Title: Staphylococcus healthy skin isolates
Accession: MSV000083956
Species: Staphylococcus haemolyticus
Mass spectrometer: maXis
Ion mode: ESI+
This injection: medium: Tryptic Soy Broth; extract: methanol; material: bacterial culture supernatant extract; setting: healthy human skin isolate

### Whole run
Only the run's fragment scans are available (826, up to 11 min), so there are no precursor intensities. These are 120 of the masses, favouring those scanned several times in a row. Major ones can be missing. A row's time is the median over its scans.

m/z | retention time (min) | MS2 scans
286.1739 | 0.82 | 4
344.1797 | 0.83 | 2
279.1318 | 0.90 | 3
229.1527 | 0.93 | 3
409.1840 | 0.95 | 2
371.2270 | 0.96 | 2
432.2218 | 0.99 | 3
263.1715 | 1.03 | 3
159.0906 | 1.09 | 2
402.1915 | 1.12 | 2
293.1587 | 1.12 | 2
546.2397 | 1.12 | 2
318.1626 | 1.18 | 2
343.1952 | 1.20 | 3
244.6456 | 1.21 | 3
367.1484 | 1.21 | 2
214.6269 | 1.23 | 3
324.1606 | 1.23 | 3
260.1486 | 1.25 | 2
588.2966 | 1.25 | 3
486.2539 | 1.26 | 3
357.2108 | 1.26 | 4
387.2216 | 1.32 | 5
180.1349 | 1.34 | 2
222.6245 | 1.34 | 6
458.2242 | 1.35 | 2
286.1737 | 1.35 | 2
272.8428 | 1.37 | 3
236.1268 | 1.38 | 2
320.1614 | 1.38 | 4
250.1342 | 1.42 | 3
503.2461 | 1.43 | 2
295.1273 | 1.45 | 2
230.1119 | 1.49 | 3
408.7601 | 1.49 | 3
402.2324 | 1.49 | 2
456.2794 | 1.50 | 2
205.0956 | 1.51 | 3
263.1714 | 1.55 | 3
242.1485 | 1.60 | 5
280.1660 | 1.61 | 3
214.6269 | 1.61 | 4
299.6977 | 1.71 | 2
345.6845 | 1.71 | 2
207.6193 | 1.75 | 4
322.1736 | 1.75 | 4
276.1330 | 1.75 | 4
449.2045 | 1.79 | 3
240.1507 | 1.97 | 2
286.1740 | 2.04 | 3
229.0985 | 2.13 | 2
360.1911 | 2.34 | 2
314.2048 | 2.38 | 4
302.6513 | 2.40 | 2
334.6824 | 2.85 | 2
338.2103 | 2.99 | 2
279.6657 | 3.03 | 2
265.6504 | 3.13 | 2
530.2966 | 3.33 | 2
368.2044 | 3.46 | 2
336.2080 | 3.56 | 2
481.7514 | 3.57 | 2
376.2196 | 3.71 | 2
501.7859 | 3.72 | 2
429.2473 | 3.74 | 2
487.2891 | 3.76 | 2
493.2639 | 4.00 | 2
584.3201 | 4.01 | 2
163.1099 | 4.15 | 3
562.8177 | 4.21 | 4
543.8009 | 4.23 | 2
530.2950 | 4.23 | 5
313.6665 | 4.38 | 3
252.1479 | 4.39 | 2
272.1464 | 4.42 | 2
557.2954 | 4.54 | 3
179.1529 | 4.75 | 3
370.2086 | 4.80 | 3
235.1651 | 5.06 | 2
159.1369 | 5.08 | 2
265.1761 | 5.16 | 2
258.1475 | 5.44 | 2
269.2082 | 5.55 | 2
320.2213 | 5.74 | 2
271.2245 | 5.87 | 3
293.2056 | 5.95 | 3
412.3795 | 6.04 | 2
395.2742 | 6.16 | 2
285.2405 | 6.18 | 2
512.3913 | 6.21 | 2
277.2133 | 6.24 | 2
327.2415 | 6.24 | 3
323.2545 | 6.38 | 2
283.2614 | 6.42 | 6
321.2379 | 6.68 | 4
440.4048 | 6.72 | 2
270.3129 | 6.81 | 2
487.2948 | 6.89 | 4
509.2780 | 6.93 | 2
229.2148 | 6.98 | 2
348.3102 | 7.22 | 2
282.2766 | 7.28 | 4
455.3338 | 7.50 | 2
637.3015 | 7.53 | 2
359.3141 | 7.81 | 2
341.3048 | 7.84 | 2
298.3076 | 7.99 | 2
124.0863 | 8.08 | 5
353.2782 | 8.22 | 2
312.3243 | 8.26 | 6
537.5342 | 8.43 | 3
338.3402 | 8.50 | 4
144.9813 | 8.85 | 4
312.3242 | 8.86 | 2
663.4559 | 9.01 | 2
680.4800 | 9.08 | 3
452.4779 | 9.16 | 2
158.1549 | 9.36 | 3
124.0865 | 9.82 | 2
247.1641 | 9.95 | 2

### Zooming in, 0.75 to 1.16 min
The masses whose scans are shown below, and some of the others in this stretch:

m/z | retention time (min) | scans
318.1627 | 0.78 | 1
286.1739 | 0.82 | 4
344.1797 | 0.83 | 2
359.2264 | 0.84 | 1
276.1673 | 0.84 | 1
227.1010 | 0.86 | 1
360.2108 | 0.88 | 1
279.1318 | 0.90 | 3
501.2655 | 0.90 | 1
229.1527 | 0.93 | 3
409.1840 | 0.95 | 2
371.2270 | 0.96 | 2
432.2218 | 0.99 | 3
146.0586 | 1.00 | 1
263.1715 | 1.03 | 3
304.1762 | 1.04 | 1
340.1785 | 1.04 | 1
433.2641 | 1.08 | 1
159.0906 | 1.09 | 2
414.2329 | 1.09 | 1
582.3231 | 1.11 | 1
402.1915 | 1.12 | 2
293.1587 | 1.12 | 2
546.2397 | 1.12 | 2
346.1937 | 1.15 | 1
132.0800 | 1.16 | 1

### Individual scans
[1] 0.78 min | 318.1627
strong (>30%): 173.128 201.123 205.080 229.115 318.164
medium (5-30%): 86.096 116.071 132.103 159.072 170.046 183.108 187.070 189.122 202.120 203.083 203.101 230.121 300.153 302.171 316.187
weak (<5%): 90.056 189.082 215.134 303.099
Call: Likely formula C13H23N3O6 ([M+H]+, ion C13H24N3O6+). Confidence 0.98.
Annotated peaks:
- 86.096 C5H12N+
- 90.056 C3H8NO2+
- 116.071 C5H10NO2+
- 132.103 C6H14NO2+
- 170.046 C7H8NO4+
- 173.128 C8H17N2O2+
- 187.070 C7H11N2O4+
- 189.122 C8H17N2O3+
- 201.123 C9H17N2O3+
- 203.083 C11H11N2O2+
- 203.101 C8H15N2O4+
- 205.080 C7H13N2O5+
- 300.153 C13H22N3O5+ (H2O lost)
- 318.164 C13H24N3O6+ (precursor)

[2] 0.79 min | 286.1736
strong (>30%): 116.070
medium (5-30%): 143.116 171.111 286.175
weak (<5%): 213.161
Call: Likely formula C13H23N3O4 ([M+H]+, ion C13H24N3O4+). Confidence 0.96. Likely class: Carboxylic acids and derivatives.
Possible structures for C13H23N3O4 [M+H]+ (probability):
- 0.14 Gly-Leu-Pro, CC(C)CC(NC(=O)CN)C(=O)N1CCCC1C(=O)O
- 0.09 Ala-Val-Pro, CC(N)C(=O)NC(C(=O)N1CCCC1C(=O)O)C(C)C
- 0.06 Gly-Ile-Pro, CCC(C)C(NC(=O)CN)C(=O)N1CCCC1C(=O)O
- 0.06 CC(C)CC(N)C(=O)NCC(=O)N1CCCC1C(=O)O
- 0.03 Val-Ala-Pro, CC(NC(=O)C(N)C(C)C)C(=O)N1CCCC1C(=O)O
- 0.62 none of these
Annotated peaks:
- 116.070 C5H10NO2+
- 143.116 C7H15N2O+
- 171.111 C8H15N2O2+
- 213.161 C11H21N2O2+ (C2H3NO2 lost)
- 286.175 C13H24N3O4+ (precursor)

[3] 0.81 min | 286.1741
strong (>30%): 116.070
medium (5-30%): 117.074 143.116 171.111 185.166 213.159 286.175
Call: Likely formula C13H23N3O4 ([M+H]+, ion C13H24N3O4+). Confidence 0.96. Likely class: Carboxylic acids and derivatives.
Possible structures for C13H23N3O4 [M+H]+ (probability):
- 0.14 Gly-Leu-Pro, CC(C)CC(NC(=O)CN)C(=O)N1CCCC1C(=O)O
- 0.09 Ala-Val-Pro, CC(N)C(=O)NC(C(=O)N1CCCC1C(=O)O)C(C)C
- 0.06 Gly-Ile-Pro, CCC(C)C(NC(=O)CN)C(=O)N1CCCC1C(=O)O
- 0.06 CC(C)CC(N)C(=O)NCC(=O)N1CCCC1C(=O)O
- 0.03 Val-Ala-Pro, CC(NC(=O)C(N)C(C)C)C(=O)N1CCCC1C(=O)O
- 0.62 none of these
Annotated peaks:
- 116.070 C5H10NO2+
- 143.116 C7H15N2O+
- 171.111 C8H15N2O2+
- 185.166 C10H21N2O+
- 213.159 C11H21N2O2+ (C2H3NO2 lost)
- 286.175 C13H24N3O4+ (precursor)

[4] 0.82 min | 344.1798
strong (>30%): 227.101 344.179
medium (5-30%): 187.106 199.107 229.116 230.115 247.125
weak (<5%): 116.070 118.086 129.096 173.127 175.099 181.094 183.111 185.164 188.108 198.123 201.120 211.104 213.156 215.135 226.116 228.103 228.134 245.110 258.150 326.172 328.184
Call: Likely formula C15H25N3O6 ([M+H]+, ion C15H26N3O6+). Confidence 0.98.
Annotated peaks:
- 116.070 C5H10NO2+
- 118.086 C5H12NO2+
- 173.127 C8H17N2O2+
- 183.111 C9H15N2O2+
- 185.164 C10H21N2O+
- 187.106 C8H15N2O3+
- 198.123 C9H16N3O2+
- 199.107 C9H15N2O3+
- 227.101 C10H15N2O4+
- 228.134 C10H18N3O3+
- 229.116 C10H17N2O4+
- 245.110 C10H17N2O5+ (C5H9NO lost)
- 326.172 C15H24N3O5+ (H2O lost)
- 344.179 C15H26N3O6+ (precursor)

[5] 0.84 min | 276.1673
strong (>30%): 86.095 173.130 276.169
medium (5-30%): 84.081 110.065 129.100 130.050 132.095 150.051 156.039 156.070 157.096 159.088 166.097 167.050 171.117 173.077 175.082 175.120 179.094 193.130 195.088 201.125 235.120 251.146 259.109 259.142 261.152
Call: Tentative composition C15H22N3O2+. A better scan would help confirm this.

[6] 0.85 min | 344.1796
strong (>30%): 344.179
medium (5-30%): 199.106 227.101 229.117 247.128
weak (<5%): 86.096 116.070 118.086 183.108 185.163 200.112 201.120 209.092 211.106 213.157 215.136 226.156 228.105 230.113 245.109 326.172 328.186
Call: Tentatively Pro-Glu-Val, CC(C)C(NC(=O)C(CCC(=O)O)NC(=O)C1CCCN1)C(=O)O or a related isomer (C15H25N3O6, [M+H]+). Confidence 0.62. Likely class: Carboxylic acids and derivatives.
Annotated peaks:
- 86.096 C5H12N+
- 116.070 C5H10NO2+
- 118.086 C5H12NO2+
- 185.163 C10H21N2O+
- 199.106 C9H15N2O3+
- 209.092 C10H13N2O3+
- 211.106 C10H15N2O3+
- 213.157 C11H21N2O2+
- 226.156 C11H20N3O2+
- 227.101 C10H15N2O4+
- 229.117 C10H17N2O4+
- 230.113 C9H16N3O4+
- 247.128 C10H19N2O5+ (C5H7NO lost)
- 326.172 C15H24N3O5+ (H2O lost)
- 344.179 C15H26N3O6+ (precursor)

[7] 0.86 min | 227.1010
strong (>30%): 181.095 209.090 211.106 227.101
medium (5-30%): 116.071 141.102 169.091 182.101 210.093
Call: Tentative composition C10H15N2O4+. May be an in-source fragment. Confidence 0.66.
Annotated peaks:
- 116.071 C5H10NO2+
- 141.102 C7H13N2O+ (C3H2O3 lost)
- 181.095 C9H13N2O2+ (CH2O2 lost)
- 209.090 C10H13N2O3+ (H2O lost)
- 227.101 C10H15N2O4+ (precursor)

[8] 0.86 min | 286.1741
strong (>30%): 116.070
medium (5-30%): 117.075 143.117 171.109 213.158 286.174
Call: Likely formula C13H23N3O4 ([M+H]+, ion C13H24N3O4+). Confidence 0.95. Likely class: Carboxylic acids and derivatives.
Possible structures for C13H23N3O4 [M+H]+ (probability):
- 0.16 Gly-Leu-Pro, CC(C)CC(NC(=O)CN)C(=O)N1CCCC1C(=O)O
- 0.07 Gly-Ile-Pro, CCC(C)C(NC(=O)CN)C(=O)N1CCCC1C(=O)O
- 0.77 none of these
Annotated peaks:
- 116.070 C5H10NO2+
- 143.117 C7H15N2O+
- 213.158 C11H21N2O2+ (C2H3NO2 lost)
- 286.174 C13H24N3O4+ (precursor)

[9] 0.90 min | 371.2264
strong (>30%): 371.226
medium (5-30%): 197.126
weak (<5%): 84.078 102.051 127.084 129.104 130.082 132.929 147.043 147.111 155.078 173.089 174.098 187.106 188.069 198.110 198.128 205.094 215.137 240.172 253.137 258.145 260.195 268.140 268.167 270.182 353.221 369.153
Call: Likely formula C17H30N4O5 ([M+H]+, ion C17H31N4O5+). A better scan would help confirm this. Confidence 0.79.
Possible structures for C17H30N4O5 [M+H]+ (probability):
- 0.10 Pyroglutamylisoleucyllysine, CCC(C)C(NC(=O)C1CCC(=O)N1)C(=O)NC(CCCCN)C(=O)O
- 0.09 PyroGlu-Leu-Lys, CC(C)CC(NC(=O)C1CCC(=O)N1)C(=O)NC(CCCCN)C(=O)O
- 0.81 none of these
Annotated peaks:
- 147.043 C9H7O2+
- 147.111 C6H15N2O2+
- 187.106 C8H15N2O3+
- 198.110 C5H16N3O5+
- 215.137 C10H19N2O3+
- 240.172 C12H22N3O2+
- 258.145 C11H20N3O4+
- 260.195 C12H26N3O3+
- 268.167 C13H22N3O3+
- 270.182 C13H24N3O3+
- 353.221 C17H29N4O4+ (H2O lost)
- 371.226 C17H31N4O5+ (precursor)

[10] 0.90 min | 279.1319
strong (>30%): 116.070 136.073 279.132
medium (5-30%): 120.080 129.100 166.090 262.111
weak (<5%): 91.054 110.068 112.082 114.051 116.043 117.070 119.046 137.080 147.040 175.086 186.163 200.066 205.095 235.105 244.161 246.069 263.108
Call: Formula C14H18N2O4, ion [M+H]+. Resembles tyrosyl-proline (NC(Cc1ccc(O)cc1)C(=O)N1CCCC1C(=O)O) but not peak for peak; possibly an isomer. Compound class: Organic acids and derivatives / Carboxylic acids and derivatives.
Annotated peaks:
- 91.054 C7H7+
- 116.070 C5H10NO2+
- 119.046 C3H7N2O3+
- 120.080 C8H10N+
- 137.080 C5H13O4+
- 147.040 C4H7N2O4+
- 279.132 C14H19N2O4+ (precursor)

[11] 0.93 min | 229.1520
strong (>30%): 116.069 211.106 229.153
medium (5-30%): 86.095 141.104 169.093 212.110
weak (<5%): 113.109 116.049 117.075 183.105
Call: The ion is C11H21N2O3+. A better scan would help confirm this.

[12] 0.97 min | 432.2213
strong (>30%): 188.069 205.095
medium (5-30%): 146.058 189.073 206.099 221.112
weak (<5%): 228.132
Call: Tentatively CC(C)CC(NC(=O)C(N)CC(N)=O)C(=O)NC(Cc1c[nH]c2ccccc12)C(=O)O or a related isomer (C21H29N5O5, [M+H]+). Confidence 0.52. Likely class: Polypeptides.
Possible structures for C21H29N5O5 [M+H]+ (probability):
- 0.22 CC(C)CC(NC(=O)C(N)CC(N)=O)C(=O)NC(Cc1c[nH]c2ccccc12)C(=O)O
- 0.07 CCC(C)C(NC(=O)C(N)CC(N)=O)C(=O)NC(Cc1c[nH]c2ccccc12)C(=O)O
- 0.71 none of these
Annotated peaks:
- 221.112 C8H17N2O5+

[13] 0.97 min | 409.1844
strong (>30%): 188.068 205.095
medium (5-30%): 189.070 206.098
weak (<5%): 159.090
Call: Comes out with scan 9, and the two masses fit one molecule, C17H30N4O5, as [M+H]+ there and [M+K]+ here. Going by this scan only: The ion is C22H25N4O4+. Confidence 0.99. Likely class: Indoles and derivatives.
Annotated peaks:
- 159.090 C10H11N2+
- 205.095 C11H13N2O2+

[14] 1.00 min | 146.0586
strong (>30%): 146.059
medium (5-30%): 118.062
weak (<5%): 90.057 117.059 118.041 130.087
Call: The ion is C9H8NO+. A better scan would help confirm this.

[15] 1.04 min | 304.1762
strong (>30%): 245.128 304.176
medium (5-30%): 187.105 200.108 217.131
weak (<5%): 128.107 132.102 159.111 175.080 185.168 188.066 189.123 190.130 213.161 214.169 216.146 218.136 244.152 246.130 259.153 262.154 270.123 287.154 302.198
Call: Tentatively N=C(N)NCCCC1NC(=O)C(Cc2ccccc2)NC1=O or a related isomer (C15H21N5O2, [M+H]+). Confidence 0.60.
Annotated peaks:
- 128.107 C7H14NO+
- 132.102 C6H14NO2+
- 190.130 C6H16N5O2+
- 200.108 C13H14NO+
- 216.146 C8H18N5O2+ (C7H4 lost)
- 245.128 C14H17N2O2+ (CH5N3 lost)
- 259.153 C14H19N4O+ (CH3NO lost)
- 262.154 C14H20N3O2+ (CH2N2 lost)
- 304.176 C15H22N5O2+ (precursor)

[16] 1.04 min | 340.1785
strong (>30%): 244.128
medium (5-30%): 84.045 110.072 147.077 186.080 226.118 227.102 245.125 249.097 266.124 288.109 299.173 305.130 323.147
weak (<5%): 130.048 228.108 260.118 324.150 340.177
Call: Tentative composition C18H22N5O2+. A better scan would help confirm this. Much of the strong signal is not assigned to this ion.

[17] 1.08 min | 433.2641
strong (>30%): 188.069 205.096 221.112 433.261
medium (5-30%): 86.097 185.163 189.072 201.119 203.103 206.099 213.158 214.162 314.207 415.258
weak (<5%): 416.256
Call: Likely formula C19H36N4O7 ([M+H]+, ion C19H37N4O7+). Confidence 0.72.
Possible structures for C19H36N4O7 [M+H]+ (probability):
- 0.06 CCC(C)C(N)C(=O)NC(C(=O)NC(C(=O)NC(C(=O)O)C(C)O)C(C)O)C(C)C (in silico)
- 0.06 CC(C)CC(N)C(=O)NC(C(=O)NC(C(=O)NC(C(=O)O)C(C)O)C(C)O)C(C)C (in silico)
- 0.88 none of these
Annotated peaks:
- 86.097 C5H12N+
- 185.163 C10H21N2O+
- 203.103 C8H15N2O4+
- 205.096 C11H13N2O2+
- 213.158 C11H21N2O2+
- 221.112 C8H17N2O5+
- 314.207 C15H28N3O4+
- 415.258 C19H35N4O6+ (H2O lost)
- 433.261 C19H37N4O7+ (precursor)

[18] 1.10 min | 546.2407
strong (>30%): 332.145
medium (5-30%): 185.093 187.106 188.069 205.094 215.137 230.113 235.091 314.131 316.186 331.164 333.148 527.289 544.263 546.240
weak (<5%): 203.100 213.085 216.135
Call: Likely formula C22H35N5O11 ([M+H]+, ion C22H36N5O11+). Confidence 0.96. Likely class: Polypeptides.
Possible structures for C22H35N5O11 [M+H]+ (probability):
- 0.11 CC(C)C(NC(=O)C(N)CC(=O)O)C(=O)N1CCCC1C(=O)NC(CO)C(=O)NC(CCC(=O)O)C(=O)O (in silico)
- 0.04 CC(C)C(N)C(=O)NC(CC(=O)O)C(=O)N1CCCC1C(=O)NC(CO)C(=O)NC(CCC(=O)O)C(=O)O (in silico)
- 0.85 none of these
Annotated peaks:
- 185.093 C8H13N2O3+
- 187.106 C8H15N2O3+
- 205.094 C6H13N4O4+
- 230.113 C9H16N3O4+
- 235.091 C8H15N2O6+
- 316.186 C14H26N3O5+
- 332.145 C13H22N3O7+
- 546.240 C22H36N5O11+ (precursor)

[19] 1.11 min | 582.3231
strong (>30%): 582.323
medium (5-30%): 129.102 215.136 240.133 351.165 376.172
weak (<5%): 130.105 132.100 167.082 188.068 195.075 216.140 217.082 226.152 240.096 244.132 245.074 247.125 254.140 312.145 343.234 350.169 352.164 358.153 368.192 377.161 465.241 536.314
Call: Likely formula C26H43N7O8 ([M+H]+, ion C26H44N7O8+). Confidence 0.83.
Possible structures for C26H43N7O8 [M+H]+ (probability):
- 0.15 CC(C)C(NC(=O)C1CCCN1C(=O)C(CCCCN)NC(=O)C(CCC(N)=O)NC(=O)C1CCC(=O)N1)C(=O)O (in silico)
- 0.85 none of these
Annotated peaks:
- 129.102 C6H13N2O+
- 167.082 C8H11N2O2+
- 195.075 C9H11N2O3+
- 226.152 C6H20N5O4+
- 247.125 C17H15N2+
- 352.164 C15H22N5O5+
- 377.161 C20H25O7+
- 465.241 C21H33N6O6+
- 536.314 C25H42N7O6+ (CH2O2 lost)
- 582.323 C26H44N7O8+ (precursor)

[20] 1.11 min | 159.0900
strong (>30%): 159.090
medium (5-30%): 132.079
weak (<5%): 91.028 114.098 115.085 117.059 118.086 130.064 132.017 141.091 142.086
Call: Likely formula C10H10N2 ([M+H]+, ion C10H11N2+). A better scan would help confirm this. Confidence 0.92.
Possible structures for C10H10N2 [M+H]+ (probability):
- 0.34 1,5-Naphthalenediamine, Nc1cccc2c(N)cccc12
- 0.03 6-methyl-5,7-dihydrocyclopenta[b]pyridine-6-carbonitrile, CC1(C#N)Cc2cccnc2C1
- 0.03 C1=NCC2CNc3cccc1c32
- 0.60 none of these
Annotated peaks:
- 91.028 C5H3N2+ (C5H8 lost)
- 130.064 C9H8N+ (CH3N lost)
- 132.079 C9H10N+ (HCN lost)
- 159.090 C10H11N2+ (precursor)

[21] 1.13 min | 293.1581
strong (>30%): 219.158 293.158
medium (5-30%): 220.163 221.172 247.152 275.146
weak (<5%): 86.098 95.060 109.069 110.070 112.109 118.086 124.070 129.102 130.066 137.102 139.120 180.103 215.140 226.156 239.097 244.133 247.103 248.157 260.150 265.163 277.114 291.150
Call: Tentative composition C14H21N4O3+. Confidence 0.78.
Annotated peaks:
- 95.060 C5H7N2+
- 110.070 C5H8N3+
- 118.086 C5H12NO2+
- 129.102 C6H13N2O+
- 130.066 C9H8N+
- 180.103 C10H14NO2+
- 215.140 C10H19N2O3+ (C4H2N2 lost)
- 219.158 C12H19N4+ (C2H2O3 lost)
- 226.156 C11H20N3O2+ (C3HNO lost)
- 247.152 C13H19N4O+ (CH2O2 lost)
- 265.163 C13H21N4O2+ (CO lost)

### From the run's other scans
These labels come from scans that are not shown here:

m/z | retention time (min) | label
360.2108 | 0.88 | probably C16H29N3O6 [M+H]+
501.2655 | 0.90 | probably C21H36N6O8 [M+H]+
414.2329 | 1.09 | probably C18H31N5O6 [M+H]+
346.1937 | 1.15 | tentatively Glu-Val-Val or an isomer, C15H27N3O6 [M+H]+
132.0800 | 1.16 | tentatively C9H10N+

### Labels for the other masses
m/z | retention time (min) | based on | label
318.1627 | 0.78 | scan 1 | probably C13H23N3O6 [M+H]+
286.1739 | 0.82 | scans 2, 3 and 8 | probably C13H23N3O4 [M+H]+
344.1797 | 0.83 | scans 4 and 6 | tentatively Pro-Glu-Val or an isomer, C15H25N3O6 [M+H]+
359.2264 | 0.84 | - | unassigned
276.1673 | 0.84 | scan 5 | tentatively C15H22N3O2+
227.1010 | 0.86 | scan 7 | tentatively C10H15N2O4+
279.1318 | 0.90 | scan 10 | tentatively tyrosyl-proline or an isomer, C14H18N2O4 [M+H]+
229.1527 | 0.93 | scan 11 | probably C11H21N2O3+
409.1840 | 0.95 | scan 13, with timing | C22H25N4O4+, though it may just be [M+K]+ of the molecule that gives 371.2270 (C17H30N4O5)
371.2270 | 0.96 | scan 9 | probably C17H30N4O5 [M+H]+
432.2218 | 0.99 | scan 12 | tentatively CC(C)CC(NC(=O)C(N)CC(N)=O)C(=O)NC(Cc1c[nH]c2ccccc12)C(=O)O or an isomer, C21H29N5O5 [M+H]+
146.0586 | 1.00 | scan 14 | probably C9H8NO+
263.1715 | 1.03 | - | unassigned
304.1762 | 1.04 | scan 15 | tentatively N=C(N)NCCCC1NC(=O)C(Cc2ccccc2)NC1=O or an isomer, C15H21N5O2 [M+H]+
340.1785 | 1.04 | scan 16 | tentatively C18H22N5O2+ (the spectrum may be mixed)
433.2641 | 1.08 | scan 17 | probably C19H36N4O7 [M+H]+
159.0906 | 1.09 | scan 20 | probably C10H10N2 [M+H]+
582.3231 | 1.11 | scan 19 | probably C26H43N7O8 [M+H]+
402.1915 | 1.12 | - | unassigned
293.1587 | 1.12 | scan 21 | tentatively C14H21N4O3+
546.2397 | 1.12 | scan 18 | probably C22H35N5O11 [M+H]+